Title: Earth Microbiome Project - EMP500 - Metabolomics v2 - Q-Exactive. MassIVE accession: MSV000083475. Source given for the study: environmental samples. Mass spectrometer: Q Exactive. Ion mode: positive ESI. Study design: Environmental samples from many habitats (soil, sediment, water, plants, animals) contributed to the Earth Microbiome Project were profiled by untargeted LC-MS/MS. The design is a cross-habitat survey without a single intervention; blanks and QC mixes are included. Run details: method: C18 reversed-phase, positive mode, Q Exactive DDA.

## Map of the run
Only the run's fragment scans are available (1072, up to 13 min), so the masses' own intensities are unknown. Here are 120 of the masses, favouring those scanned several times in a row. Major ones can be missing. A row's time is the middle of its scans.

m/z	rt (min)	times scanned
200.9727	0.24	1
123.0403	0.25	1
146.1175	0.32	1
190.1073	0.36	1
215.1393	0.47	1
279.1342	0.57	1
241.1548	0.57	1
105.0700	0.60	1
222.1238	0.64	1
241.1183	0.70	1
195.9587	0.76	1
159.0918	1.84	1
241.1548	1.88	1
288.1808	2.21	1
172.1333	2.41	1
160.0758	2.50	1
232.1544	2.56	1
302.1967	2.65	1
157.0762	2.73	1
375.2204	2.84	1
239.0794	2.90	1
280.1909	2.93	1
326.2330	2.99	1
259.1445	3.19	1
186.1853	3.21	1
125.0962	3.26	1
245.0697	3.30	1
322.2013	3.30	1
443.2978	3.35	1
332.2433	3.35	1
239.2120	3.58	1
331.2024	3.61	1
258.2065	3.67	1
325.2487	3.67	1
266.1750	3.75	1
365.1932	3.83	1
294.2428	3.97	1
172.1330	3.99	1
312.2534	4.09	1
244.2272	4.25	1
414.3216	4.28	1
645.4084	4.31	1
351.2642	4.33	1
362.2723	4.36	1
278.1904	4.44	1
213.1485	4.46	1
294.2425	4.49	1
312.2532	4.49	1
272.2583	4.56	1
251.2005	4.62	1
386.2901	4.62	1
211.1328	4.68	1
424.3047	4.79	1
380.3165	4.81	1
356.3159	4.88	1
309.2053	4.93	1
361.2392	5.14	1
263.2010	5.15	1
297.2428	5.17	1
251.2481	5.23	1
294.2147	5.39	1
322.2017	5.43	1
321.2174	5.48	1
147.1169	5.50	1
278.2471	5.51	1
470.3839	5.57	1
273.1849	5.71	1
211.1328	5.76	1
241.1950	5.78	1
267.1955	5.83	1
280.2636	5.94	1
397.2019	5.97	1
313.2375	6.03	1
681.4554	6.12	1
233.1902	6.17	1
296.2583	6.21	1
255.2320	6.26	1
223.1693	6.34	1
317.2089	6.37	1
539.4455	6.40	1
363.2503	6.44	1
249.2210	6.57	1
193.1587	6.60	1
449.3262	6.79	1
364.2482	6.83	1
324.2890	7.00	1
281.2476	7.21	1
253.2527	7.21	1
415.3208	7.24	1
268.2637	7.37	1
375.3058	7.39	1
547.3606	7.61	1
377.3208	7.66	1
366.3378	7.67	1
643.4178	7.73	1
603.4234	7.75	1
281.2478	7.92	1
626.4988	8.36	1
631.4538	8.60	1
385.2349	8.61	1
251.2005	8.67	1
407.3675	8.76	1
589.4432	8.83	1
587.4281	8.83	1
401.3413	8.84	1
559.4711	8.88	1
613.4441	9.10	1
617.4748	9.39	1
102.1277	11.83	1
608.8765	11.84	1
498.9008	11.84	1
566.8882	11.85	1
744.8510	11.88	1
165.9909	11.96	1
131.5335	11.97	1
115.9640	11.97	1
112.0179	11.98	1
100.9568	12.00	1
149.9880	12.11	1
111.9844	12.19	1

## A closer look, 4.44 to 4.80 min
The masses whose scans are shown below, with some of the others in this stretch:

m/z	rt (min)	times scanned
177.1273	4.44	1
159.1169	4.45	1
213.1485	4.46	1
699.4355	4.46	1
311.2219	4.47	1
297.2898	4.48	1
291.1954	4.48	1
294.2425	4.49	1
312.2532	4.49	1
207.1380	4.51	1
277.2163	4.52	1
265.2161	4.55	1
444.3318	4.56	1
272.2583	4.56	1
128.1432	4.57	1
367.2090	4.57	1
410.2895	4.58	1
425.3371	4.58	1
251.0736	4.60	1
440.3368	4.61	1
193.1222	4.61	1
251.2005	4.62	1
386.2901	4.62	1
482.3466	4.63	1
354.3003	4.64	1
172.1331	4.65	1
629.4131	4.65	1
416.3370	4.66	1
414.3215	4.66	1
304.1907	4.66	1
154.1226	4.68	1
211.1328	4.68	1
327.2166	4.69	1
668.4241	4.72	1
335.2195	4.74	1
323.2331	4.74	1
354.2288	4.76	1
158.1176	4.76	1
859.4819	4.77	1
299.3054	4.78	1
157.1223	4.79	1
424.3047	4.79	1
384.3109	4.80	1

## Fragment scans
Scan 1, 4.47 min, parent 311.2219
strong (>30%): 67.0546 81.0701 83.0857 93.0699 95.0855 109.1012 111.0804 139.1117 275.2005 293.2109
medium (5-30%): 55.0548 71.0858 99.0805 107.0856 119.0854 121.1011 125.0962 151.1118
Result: Ion formula C18H31O4+; adduct and structure open.
Peak formulas, by exact mass: 293.2109: C18H29O3+; 275.2005: C18H27O2+; 151.1118: C10H15O+; 139.1117: C9H15O+; 125.0962: C8H13O+; 119.0854: C9H11+; 111.0804: C7H11O+; 109.1012: C8H13+; 107.0856: C8H11+; 99.0805: C6H11O+; 95.0855: C7H11+; 93.0699: C7H9+; 83.0857: C6H11+; 81.0701: C6H9+; 71.0858: C5H11+; 67.0546: C5H7+; 55.0548: C4H7+

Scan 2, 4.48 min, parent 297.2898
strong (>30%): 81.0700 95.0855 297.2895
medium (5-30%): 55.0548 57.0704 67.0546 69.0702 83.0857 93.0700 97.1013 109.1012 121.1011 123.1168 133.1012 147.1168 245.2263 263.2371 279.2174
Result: Candidate ion formulas, none certain: C18H37N2O+ 0.77. If right, neutral C18H36N2O, [M+H]+. Assuming C18H37N2O+: fragment formulas: 147.1168 C11H15+, 133.1012 C10H13+, 123.1168 C9H15+, 109.1012 C8H13+, 97.1013 C7H13+, 95.0855 C7H11+, 93.0700 C7H9+, 83.0857 C6H11+, 81.0700 C6H9+, 69.0702 C5H9+, 67.0546 C5H7+, 57.0704 C4H9+, 55.0548 C4H7+. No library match.

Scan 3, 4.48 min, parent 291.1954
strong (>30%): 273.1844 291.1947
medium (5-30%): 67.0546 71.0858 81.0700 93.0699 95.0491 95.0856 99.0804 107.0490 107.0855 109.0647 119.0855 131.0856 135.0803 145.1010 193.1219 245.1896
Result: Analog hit: FA 18:2;O3 | [M+H-2H2O]+ | delta -2.0157 | -H2. Ion formula C18H27O3+. The formula is firmer than the structure.
Peak formulas, by exact mass: 291.1947: C18H27O3+ (precursor); 273.1844: C18H25O2+; 245.1896: C17H25O+; 145.1010: C11H13+; 135.0803: C9H11O+; 131.0856: C10H11+; 119.0855: C9H11+; 109.0647: C7H9O+; 107.0855: C8H11+; 107.0490: C7H7O+; 95.0856: C7H11+; 95.0491: C6H7O+; 93.0699: C7H9+; 81.0700: C6H9+; 67.0546: C5H7+

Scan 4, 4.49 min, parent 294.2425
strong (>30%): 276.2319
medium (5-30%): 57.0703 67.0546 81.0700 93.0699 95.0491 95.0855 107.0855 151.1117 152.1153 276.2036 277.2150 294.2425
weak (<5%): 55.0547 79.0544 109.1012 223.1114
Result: Ion formula C18H32NO2+; adduct and structure open.
Peak formulas, by exact mass: 294.2425: C18H32NO2+ (precursor); 276.2319: C18H30NO+; 151.1117: C10H15O+; 109.1012: C8H13+; 107.0855: C8H11+; 95.0855: C7H11+; 95.0491: C6H7O+; 93.0699: C7H9+; 81.0700: C6H9+; 79.0544: C6H7+; 67.0546: C5H7+; 57.0703: C4H9+; 55.0547: C4H7+

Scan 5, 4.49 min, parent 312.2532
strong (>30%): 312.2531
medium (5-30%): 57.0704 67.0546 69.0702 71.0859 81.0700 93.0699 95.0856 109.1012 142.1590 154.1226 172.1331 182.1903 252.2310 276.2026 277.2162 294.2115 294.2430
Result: Ion formula C18H34NO3+; adduct and structure open.
Peak formulas, by exact mass: 312.2531: C18H34NO3+ (precursor); 294.2430: C18H32NO2+; 277.2162: C18H29O2+; 182.1903: C12H24N+; 172.1331: C9H18NO2+; 154.1226: C9H16NO+; 142.1590: C9H20N+; 109.1012: C8H13+; 95.0856: C7H11+; 93.0699: C7H9+; 81.0700: C6H9+; 71.0859: C5H11+; 69.0702: C5H9+; 67.0546: C5H7+; 57.0704: C4H9+

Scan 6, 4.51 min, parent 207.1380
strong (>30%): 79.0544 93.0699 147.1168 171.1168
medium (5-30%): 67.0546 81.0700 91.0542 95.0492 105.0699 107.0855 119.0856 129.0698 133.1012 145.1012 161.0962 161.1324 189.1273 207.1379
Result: Ion formula C13H19O2+; adduct and structure open.
Peak formulas, by exact mass: 207.1379: C13H19O2+ (precursor); 189.1273: C13H17O+; 171.1168: C13H15+; 161.1324: C12H17+; 161.0962: C11H13O+; 147.1168: C11H15+; 145.1012: C11H13+; 133.1012: C10H13+; 129.0698: C10H9+; 119.0856: C9H11+; 107.0855: C8H11+; 105.0699: C8H9+; 95.0492: C6H7O+; 93.0699: C7H9+; 91.0542: C7H7+; 81.0700: C6H9+; 79.0544: C6H7+; 67.0546: C5H7+

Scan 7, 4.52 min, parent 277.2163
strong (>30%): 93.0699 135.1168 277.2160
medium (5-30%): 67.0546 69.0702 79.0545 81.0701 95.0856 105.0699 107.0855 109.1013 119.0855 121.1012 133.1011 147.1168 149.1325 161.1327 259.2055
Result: Ion formula C18H29O2+; adduct and structure open.
Peak formulas, by exact mass: 277.2160: C18H29O2+ (precursor); 259.2055: C18H27O+; 161.1327: C12H17+; 149.1325: C11H17+; 147.1168: C11H15+; 135.1168: C10H15+; 133.1011: C10H13+; 119.0855: C9H11+; 109.1013: C8H13+; 107.0855: C8H11+; 105.0699: C8H9+; 95.0856: C7H11+; 93.0699: C7H9+; 81.0701: C6H9+; 79.0545: C6H7+; 69.0702: C5H9+; 67.0546: C5H7+

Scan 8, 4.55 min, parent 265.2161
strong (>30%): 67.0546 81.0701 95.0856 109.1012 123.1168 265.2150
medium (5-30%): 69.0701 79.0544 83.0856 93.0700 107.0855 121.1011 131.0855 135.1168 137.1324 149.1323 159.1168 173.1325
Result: Tentatively the lipid FA 16:3 methyl ester (C17H28O2, [M+H]+).
Peak formulas, by exact mass: 265.2150: C17H29O2+ (precursor); 149.1323: C11H17+; 137.1324: C10H17+; 135.1168: C10H15+; 131.0855: C10H11+; 123.1168: C9H15+; 109.1012: C8H13+; 107.0855: C8H11+; 95.0856: C7H11+; 93.0700: C7H9+; 83.0856: C6H11+; 81.0701: C6H9+; 79.0544: C6H7+; 69.0701: C5H9+; 67.0546: C5H7+

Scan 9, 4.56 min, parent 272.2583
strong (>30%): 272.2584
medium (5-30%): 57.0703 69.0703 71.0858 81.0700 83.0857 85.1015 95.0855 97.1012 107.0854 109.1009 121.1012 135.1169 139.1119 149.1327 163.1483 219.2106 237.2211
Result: Ion formula C16H34NO2+; adduct and structure open. Likely class: Fatty Acyls.
Peak formulas, by exact mass: 272.2584: C16H34NO2+ (precursor); 237.2211: C16H29O+; 219.2106: C16H27+; 149.1327: C11H17+; 139.1119: C9H15O+; 135.1169: C10H15+; 109.1009: C8H13+; 107.0854: C8H11+; 97.1012: C7H13+; 95.0855: C7H11+; 85.1015: C6H13+; 83.0857: C6H11+; 81.0700: C6H9+; 71.0858: C5H11+; 69.0703: C5H9+; 57.0703: C4H9+

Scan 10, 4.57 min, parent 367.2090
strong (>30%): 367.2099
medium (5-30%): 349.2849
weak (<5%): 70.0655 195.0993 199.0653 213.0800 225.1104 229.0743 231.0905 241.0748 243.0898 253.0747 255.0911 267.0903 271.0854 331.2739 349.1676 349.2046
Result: Low-mass fragments fit 70.0655 C4H8N+. Formula: undetermined. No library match.

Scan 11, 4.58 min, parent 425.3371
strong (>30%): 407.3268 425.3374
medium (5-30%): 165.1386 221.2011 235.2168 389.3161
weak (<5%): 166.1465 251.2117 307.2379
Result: C24H45N2O4+; most likely C24H44N2O4 as [M+H]+. No structure assigned.
Peak formulas, by exact mass: 425.3374: C24H45N2O4+ (precursor); 407.3268: C24H43N2O3+; 389.3161: C24H41N2O2+; 307.2379: C18H31N2O2+; 251.2117: C15H27N2O+; 235.2168: C15H27N2+; 221.2011: C14H25N2+; 165.1386: C10H17N2+

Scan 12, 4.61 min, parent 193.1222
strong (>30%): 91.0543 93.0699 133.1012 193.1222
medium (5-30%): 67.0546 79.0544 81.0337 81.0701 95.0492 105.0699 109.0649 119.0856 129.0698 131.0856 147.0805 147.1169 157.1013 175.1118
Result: Ion formula C12H17O2+; adduct and structure open.
Peak formulas, by exact mass: 193.1222: C12H17O2+ (precursor); 175.1118: C12H15O+; 157.1013: C12H13+; 147.1169: C11H15+; 147.0805: C10H11O+; 133.1012: C10H13+; 131.0856: C10H11+; 129.0698: C10H9+; 119.0856: C9H11+; 109.0649: C7H9O+; 105.0699: C8H9+; 95.0492: C6H7O+; 93.0699: C7H9+; 91.0543: C7H7+; 81.0701: C6H9+; 81.0337: C5H5O+; 79.0544: C6H7+; 67.0546: C5H7+

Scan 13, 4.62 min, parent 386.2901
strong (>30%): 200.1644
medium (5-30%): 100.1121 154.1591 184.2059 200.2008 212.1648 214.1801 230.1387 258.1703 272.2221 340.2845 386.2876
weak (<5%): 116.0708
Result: Ion formula C21H40NO5+; adduct and structure open.
Peak formulas, by exact mass: 386.2876: C21H40NO5+ (precursor); 340.2845: C20H38NO3+; 272.2221: C15H30NO3+; 258.1703: C13H24NO4+; 230.1387: C11H20NO4+; 214.1801: C12H24NO2+; 212.1648: C12H22NO2+; 200.2008: C12H26NO+; 200.1644: C11H22NO2+; 184.2059: C12H26N+; 154.1591: C10H20N+; 116.0708: C5H10NO2+; 100.1121: C6H14N+

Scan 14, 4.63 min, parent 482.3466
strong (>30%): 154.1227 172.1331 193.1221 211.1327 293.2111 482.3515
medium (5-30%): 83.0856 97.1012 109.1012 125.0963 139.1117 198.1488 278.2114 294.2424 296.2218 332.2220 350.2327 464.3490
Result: Low-mass fragments fit 172.1331 C9H18NO2+, 154.1227 C9H16NO+, 139.1117 C9H15O+, 125.0963 C8H13O+, 109.1012 C8H13+, 97.1012 C7H13+, 83.0856 C6H11+. Candidate ion formulas, none certain: C27H48NO6+ 0.41. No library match.

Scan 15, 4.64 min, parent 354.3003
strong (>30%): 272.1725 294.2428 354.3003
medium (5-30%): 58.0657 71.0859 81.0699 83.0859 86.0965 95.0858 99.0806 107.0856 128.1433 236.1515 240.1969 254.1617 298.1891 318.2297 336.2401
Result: Ion formula C21H40NO3+; adduct and structure open.
Peak formulas, by exact mass: 354.3003: C21H40NO3+ (precursor); 294.2428: C18H32NO2+; 128.1433: C8H18N+; 107.0856: C8H11+; 99.0806: C6H11O+; 95.0858: C7H11+; 86.0965: C5H12N+; 83.0859: C6H11+; 81.0699: C6H9+; 71.0859: C5H11+; 58.0657: C3H8N+

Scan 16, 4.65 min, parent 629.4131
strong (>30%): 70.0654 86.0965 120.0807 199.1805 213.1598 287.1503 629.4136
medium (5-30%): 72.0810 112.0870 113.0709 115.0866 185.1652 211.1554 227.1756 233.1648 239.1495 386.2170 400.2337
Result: Tentatively Plactin C, CCC(C)C1NC(=O)C(CC(C)C)NC(=O)C(C(C)C)NC(=O)C(CCCNC(=N)N)NC(=O)C(Cc2ccccc2)NC1=O or a related isomer (C32H52N8O5, [M+H]+). Likely class: Carboxylic acids and derivatives.
Possible structures for C32H52N8O5 [M+H]+ (probability): Plactin C, CCC(C)C1NC(=O)C(CC(C)C)NC(=O)C(C(C)C)NC(=O)C(CCCNC(=N)N)NC(=O)C(Cc2ccccc2)NC1=O, p=0.32; CC(C)CC1NC(=O)C(Cc2ccccc2)NC(=O)C(CCCNC(=N)N)NC(=O)C(C(C)C)NC(=O)C(CC(C)C)NC1=O (in silico), p=0.04; none of these, p=0.64
Peak formulas, by exact mass: 629.4136: C32H53N8O5+ (precursor); 400.2337: C21H30N5O3+; 287.1503: C15H19N4O2+; 239.1495: C11H19N4O2+; 233.1648: C14H21N2O+; 227.1756: C12H23N2O2+; 213.1598: C11H21N2O2+; 211.1554: C10H19N4O+; 199.1805: C11H23N2O+; 185.1652: C10H21N2O+; 120.0807: C8H10N+; 115.0866: C5H11N2O+; 113.0709: C5H9N2O+; 112.0870: C5H10N3+; 86.0965: C5H12N+; 72.0810: C4H10N+; 70.0654: C4H8N+

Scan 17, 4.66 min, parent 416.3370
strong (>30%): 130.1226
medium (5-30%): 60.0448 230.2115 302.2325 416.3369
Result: Tentative composition C23H46NO5+. A better scan would help confirm this.
Peak formulas, by exact mass: 416.3369: C23H46NO5+ (precursor); 302.2325: C16H32NO4+; 230.2115: C13H28NO2+; 130.1226: C7H16NO+; 60.0448: C2H6NO+

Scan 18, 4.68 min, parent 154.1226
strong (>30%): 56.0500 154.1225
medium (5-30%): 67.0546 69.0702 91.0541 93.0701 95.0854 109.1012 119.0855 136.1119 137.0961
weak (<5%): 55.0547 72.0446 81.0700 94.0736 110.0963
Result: Ion formula C9H16NO+; adduct and structure open.
Possible structures for C9H17NO2 [M+H-H2O]+ (probability): gabapentin, NCC1(CC(=O)O)CCCCC1, p=0.11; 9-iminononanoic acid, N=CCCCCCCCC(=O)O, p=0.04; none of these, p=0.85
Peak formulas, by exact mass: 154.1225: C9H16NO+ (precursor); 137.0961: C9H13O+; 136.1119: C9H14N+; 119.0855: C9H11+; 110.0963: C7H12N+; 109.1012: C8H13+; 95.0854: C7H11+; 93.0701: C7H9+; 91.0541: C7H7+; 81.0700: C6H9+; 72.0446: C3H6NO+; 69.0702: C5H9+; 67.0546: C5H7+; 56.0500: C3H6N+; 55.0547: C4H7+

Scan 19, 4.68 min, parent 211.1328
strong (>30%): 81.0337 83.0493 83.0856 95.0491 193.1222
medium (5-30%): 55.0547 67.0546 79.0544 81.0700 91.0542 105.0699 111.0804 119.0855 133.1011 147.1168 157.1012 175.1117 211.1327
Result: Ion formula C12H19O3+; adduct and structure open.
Peak formulas, by exact mass: 211.1327: C12H19O3+ (precursor); 193.1222: C12H17O2+; 175.1117: C12H15O+; 157.1012: C12H13+; 147.1168: C11H15+; 133.1011: C10H13+; 119.0855: C9H11+; 111.0804: C7H11O+; 105.0699: C8H9+; 95.0491: C6H7O+; 91.0542: C7H7+; 83.0856: C6H11+; 83.0493: C5H7O+; 81.0700: C6H9+; 81.0337: C5H5O+; 79.0544: C6H7+; 67.0546: C5H7+; 55.0547: C4H7+

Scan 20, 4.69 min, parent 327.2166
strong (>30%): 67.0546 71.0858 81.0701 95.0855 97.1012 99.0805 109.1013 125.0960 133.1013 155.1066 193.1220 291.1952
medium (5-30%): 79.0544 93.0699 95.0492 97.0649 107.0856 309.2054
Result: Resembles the [M+H]+ spectrum of FA 18:3;O (m/z 295.2268); the precursor differs by +O2. Ion C18H31O5+, neutral C18H30O5. The formula is firmer than the structure.
Peak formulas, by exact mass: 309.2054: C18H29O4+; 193.1220: C12H17O2+; 155.1066: C9H15O2+; 133.1013: C10H13+; 125.0960: C8H13O+; 109.1013: C8H13+; 107.0856: C8H11+; 99.0805: C6H11O+; 97.1012: C7H13+; 97.0649: C6H9O+; 95.0855: C7H11+; 95.0492: C6H7O+; 93.0699: C7H9+; 81.0701: C6H9+; 79.0544: C6H7+; 71.0858: C5H11+; 67.0546: C5H7+

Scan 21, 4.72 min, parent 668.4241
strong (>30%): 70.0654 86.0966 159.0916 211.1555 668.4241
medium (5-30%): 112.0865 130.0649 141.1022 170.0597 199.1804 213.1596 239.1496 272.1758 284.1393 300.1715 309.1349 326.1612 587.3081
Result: C34H54N9O5+; most likely C34H53N9O5 as [M+H]+. No structure assigned. Likely class: Carboxylic acids and derivatives.
Possible structures for C34H53N9O5 [M+H]+ (probability): CC(C)CC1NC(=O)C(CC(C)C)NC(=O)C(C(C)C)NC(=O)C(CCCNC(=N)N)NC(=O)C(Cc2c[nH]c3ccccc23)NC1=O (in silico), p=0.08; CCC(C)C1NC(=O)C(CC(C)C)NC(=O)C(C(C)C)NC(=O)C(CCCNC(=N)N)NC(=O)C(Cc2c[nH]c3ccccc23)NC1=O (in silico), p=0.04; none of these, p=0.88
Peak formulas, by exact mass: 668.4241: C34H54N9O5+ (precursor); 326.1612: C17H20N5O2+; 309.1349: C17H17N4O2+; 300.1715: C17H22N3O2+; 284.1393: C16H18N3O2+; 272.1758: C16H22N3O+; 239.1496: C11H19N4O2+; 213.1596: C11H21N2O2+; 211.1555: C10H19N4O+; 199.1804: C11H23N2O+; 170.0597: C11H8NO+; 159.0916: C10H11N2+; 141.1022: C7H13N2O+; 130.0649: C9H8N+; 112.0865: C5H10N3+; 86.0966: C5H12N+; 70.0654: C4H8N+

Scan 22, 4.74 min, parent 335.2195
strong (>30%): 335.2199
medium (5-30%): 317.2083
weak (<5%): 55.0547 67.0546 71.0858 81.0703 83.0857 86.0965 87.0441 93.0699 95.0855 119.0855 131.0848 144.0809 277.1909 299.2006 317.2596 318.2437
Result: Precursor loses H2O to 317.2083. Low-mass fragments fit 144.0809 C10H10N+, 119.0855 C9H11+, 95.0855 C7H11+, 93.0699 C7H9+, 87.0441 C4H7O2+, 86.0965 C5H12N+, 83.0857 C6H11+, 81.0703 C6H9+, 71.0858 C5H11+, 67.0546 C5H7+. Formula: undetermined. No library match.

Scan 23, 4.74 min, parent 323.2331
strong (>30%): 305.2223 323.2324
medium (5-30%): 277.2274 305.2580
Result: Formula C18H30N2O3 ([M+H]+), rings plus double bonds: 5. No structure assigned.
Peak formulas, by exact mass: 323.2324: C18H31N2O3+ (precursor); 305.2223: C18H29N2O2+; 277.2274: C17H29N2O+

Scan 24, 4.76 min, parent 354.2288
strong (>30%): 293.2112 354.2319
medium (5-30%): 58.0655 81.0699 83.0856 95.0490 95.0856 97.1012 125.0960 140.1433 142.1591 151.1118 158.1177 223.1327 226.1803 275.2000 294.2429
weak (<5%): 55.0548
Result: Low-mass fragments fit 158.1177 C8H16NO2+, 151.1118 C10H15O+, 142.1591 C9H20N+, 140.1433 C9H18N+, 125.0960 C8H13O+, 97.1012 C7H13+, 95.0856 C7H11+, 95.0490 C6H7O+, 83.0856 C6H11+, 81.0699 C6H9+, 58.0655 C3H8N+. Formula: undetermined. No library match.

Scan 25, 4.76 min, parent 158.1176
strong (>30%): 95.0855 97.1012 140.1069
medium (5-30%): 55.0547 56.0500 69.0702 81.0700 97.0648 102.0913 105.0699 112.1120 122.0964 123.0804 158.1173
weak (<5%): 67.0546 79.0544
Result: Ion formula C8H16NO2+; adduct and structure open.
Peak formulas, by exact mass: 158.1173: C8H16NO2+ (precursor); 140.1069: C8H14NO+; 123.0804: C8H11O+; 122.0964: C8H12N+; 112.1120: C7H14N+; 105.0699: C8H9+; 102.0913: C5H12NO+; 97.1012: C7H13+; 97.0648: C6H9O+; 95.0855: C7H11+; 81.0700: C6H9+; 79.0544: C6H7+; 69.0702: C5H9+; 67.0546: C5H7+; 56.0500: C3H6N+; 55.0547: C4H7+

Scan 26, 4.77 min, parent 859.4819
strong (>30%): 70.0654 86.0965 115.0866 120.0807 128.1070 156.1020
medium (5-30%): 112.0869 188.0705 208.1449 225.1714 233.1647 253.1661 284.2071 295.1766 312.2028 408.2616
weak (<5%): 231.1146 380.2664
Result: Tentatively Malpinin A, CC=C(NC(=O)C(Cc1ccccc1)NC(=O)C(CC(C)C)NC(=O)C(CCCNC(=N)N)NC(=O)C(CC(C)C)NC(C)=O)C(=O)NC(Cc1c[nH]c2ccccc12)C(=O)O or a related isomer (C44H62N10O8, [M+H]+). Likely class: Carboxylic acids and derivatives.
Possible structures for C44H62N10O8 [M+H]+ (probability): Malpinin A, CC=C(NC(=O)C(Cc1ccccc1)NC(=O)C(CC(C)C)NC(=O)C(CCCNC(=N)N)NC(=O)C(CC(C)C)NC(C)=O)C(=O)NC(Cc1c[nH]c2ccccc12)C(=O)O, p=0.39; none of these, p=0.61
Peak formulas, by exact mass: 380.2664: C19H34N5O3+; 312.2028: C14H26N5O3+; 295.1766: C14H23N4O3+; 253.1661: C12H21N4O2+; 233.1647: C14H21N2O+; 225.1714: C11H21N4O+; 208.1449: C11H18N3O+; 188.0705: C11H10NO2+; 156.1020: C8H14NO2+; 128.1070: C7H14NO+; 120.0807: C8H10N+; 115.0866: C5H11N2O+; 112.0869: C5H10N3+; 86.0965: C5H12N+; 70.0654: C4H8N+

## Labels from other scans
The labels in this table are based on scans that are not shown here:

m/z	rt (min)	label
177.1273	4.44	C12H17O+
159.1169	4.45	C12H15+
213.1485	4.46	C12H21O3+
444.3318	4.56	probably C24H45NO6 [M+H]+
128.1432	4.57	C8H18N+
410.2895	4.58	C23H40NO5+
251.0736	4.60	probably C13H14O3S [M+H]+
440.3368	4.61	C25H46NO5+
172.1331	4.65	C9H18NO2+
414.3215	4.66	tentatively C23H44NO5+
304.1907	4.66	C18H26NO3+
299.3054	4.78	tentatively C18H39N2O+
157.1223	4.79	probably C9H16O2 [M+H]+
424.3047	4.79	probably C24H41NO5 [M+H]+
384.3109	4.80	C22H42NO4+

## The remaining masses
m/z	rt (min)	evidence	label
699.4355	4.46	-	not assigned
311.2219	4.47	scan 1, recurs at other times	C18H31O4+ (perhaps background, or a peak's tail)
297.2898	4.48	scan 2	not assigned
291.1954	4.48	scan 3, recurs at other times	C18H27O3+ (perhaps background, or a peak's tail)
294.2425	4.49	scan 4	C18H32NO2+
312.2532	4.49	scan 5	C18H34NO3+
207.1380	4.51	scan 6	C13H19O2+
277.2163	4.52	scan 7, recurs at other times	C18H29O2+ (perhaps background, or a peak's tail)
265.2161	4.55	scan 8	tentatively FA 16:3 methyl ester, C17H28O2 [M+H]+
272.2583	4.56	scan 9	C16H34NO2+
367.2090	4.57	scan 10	not assigned
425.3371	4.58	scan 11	probably C24H44N2O4 [M+H]+
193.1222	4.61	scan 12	C12H17O2+
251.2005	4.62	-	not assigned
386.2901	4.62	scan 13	C21H40NO5+
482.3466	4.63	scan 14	not assigned
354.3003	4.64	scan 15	C21H40NO3+
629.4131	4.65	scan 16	tentatively Plactin C or an isomer, C32H52N8O5 [M+H]+
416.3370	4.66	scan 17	tentatively C23H46NO5+
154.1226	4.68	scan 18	C9H16NO+
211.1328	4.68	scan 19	C12H19O3+
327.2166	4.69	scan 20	probably C18H30O5 [M+H]+
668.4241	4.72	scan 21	probably C34H53N9O5 [M+H]+
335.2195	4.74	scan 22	not assigned
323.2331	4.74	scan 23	probably C18H30N2O3 [M+H]+
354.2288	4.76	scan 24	not assigned
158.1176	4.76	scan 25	C8H16NO2+
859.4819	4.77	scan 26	tentatively Malpinin A or an isomer, C44H62N10O8 [M+H]+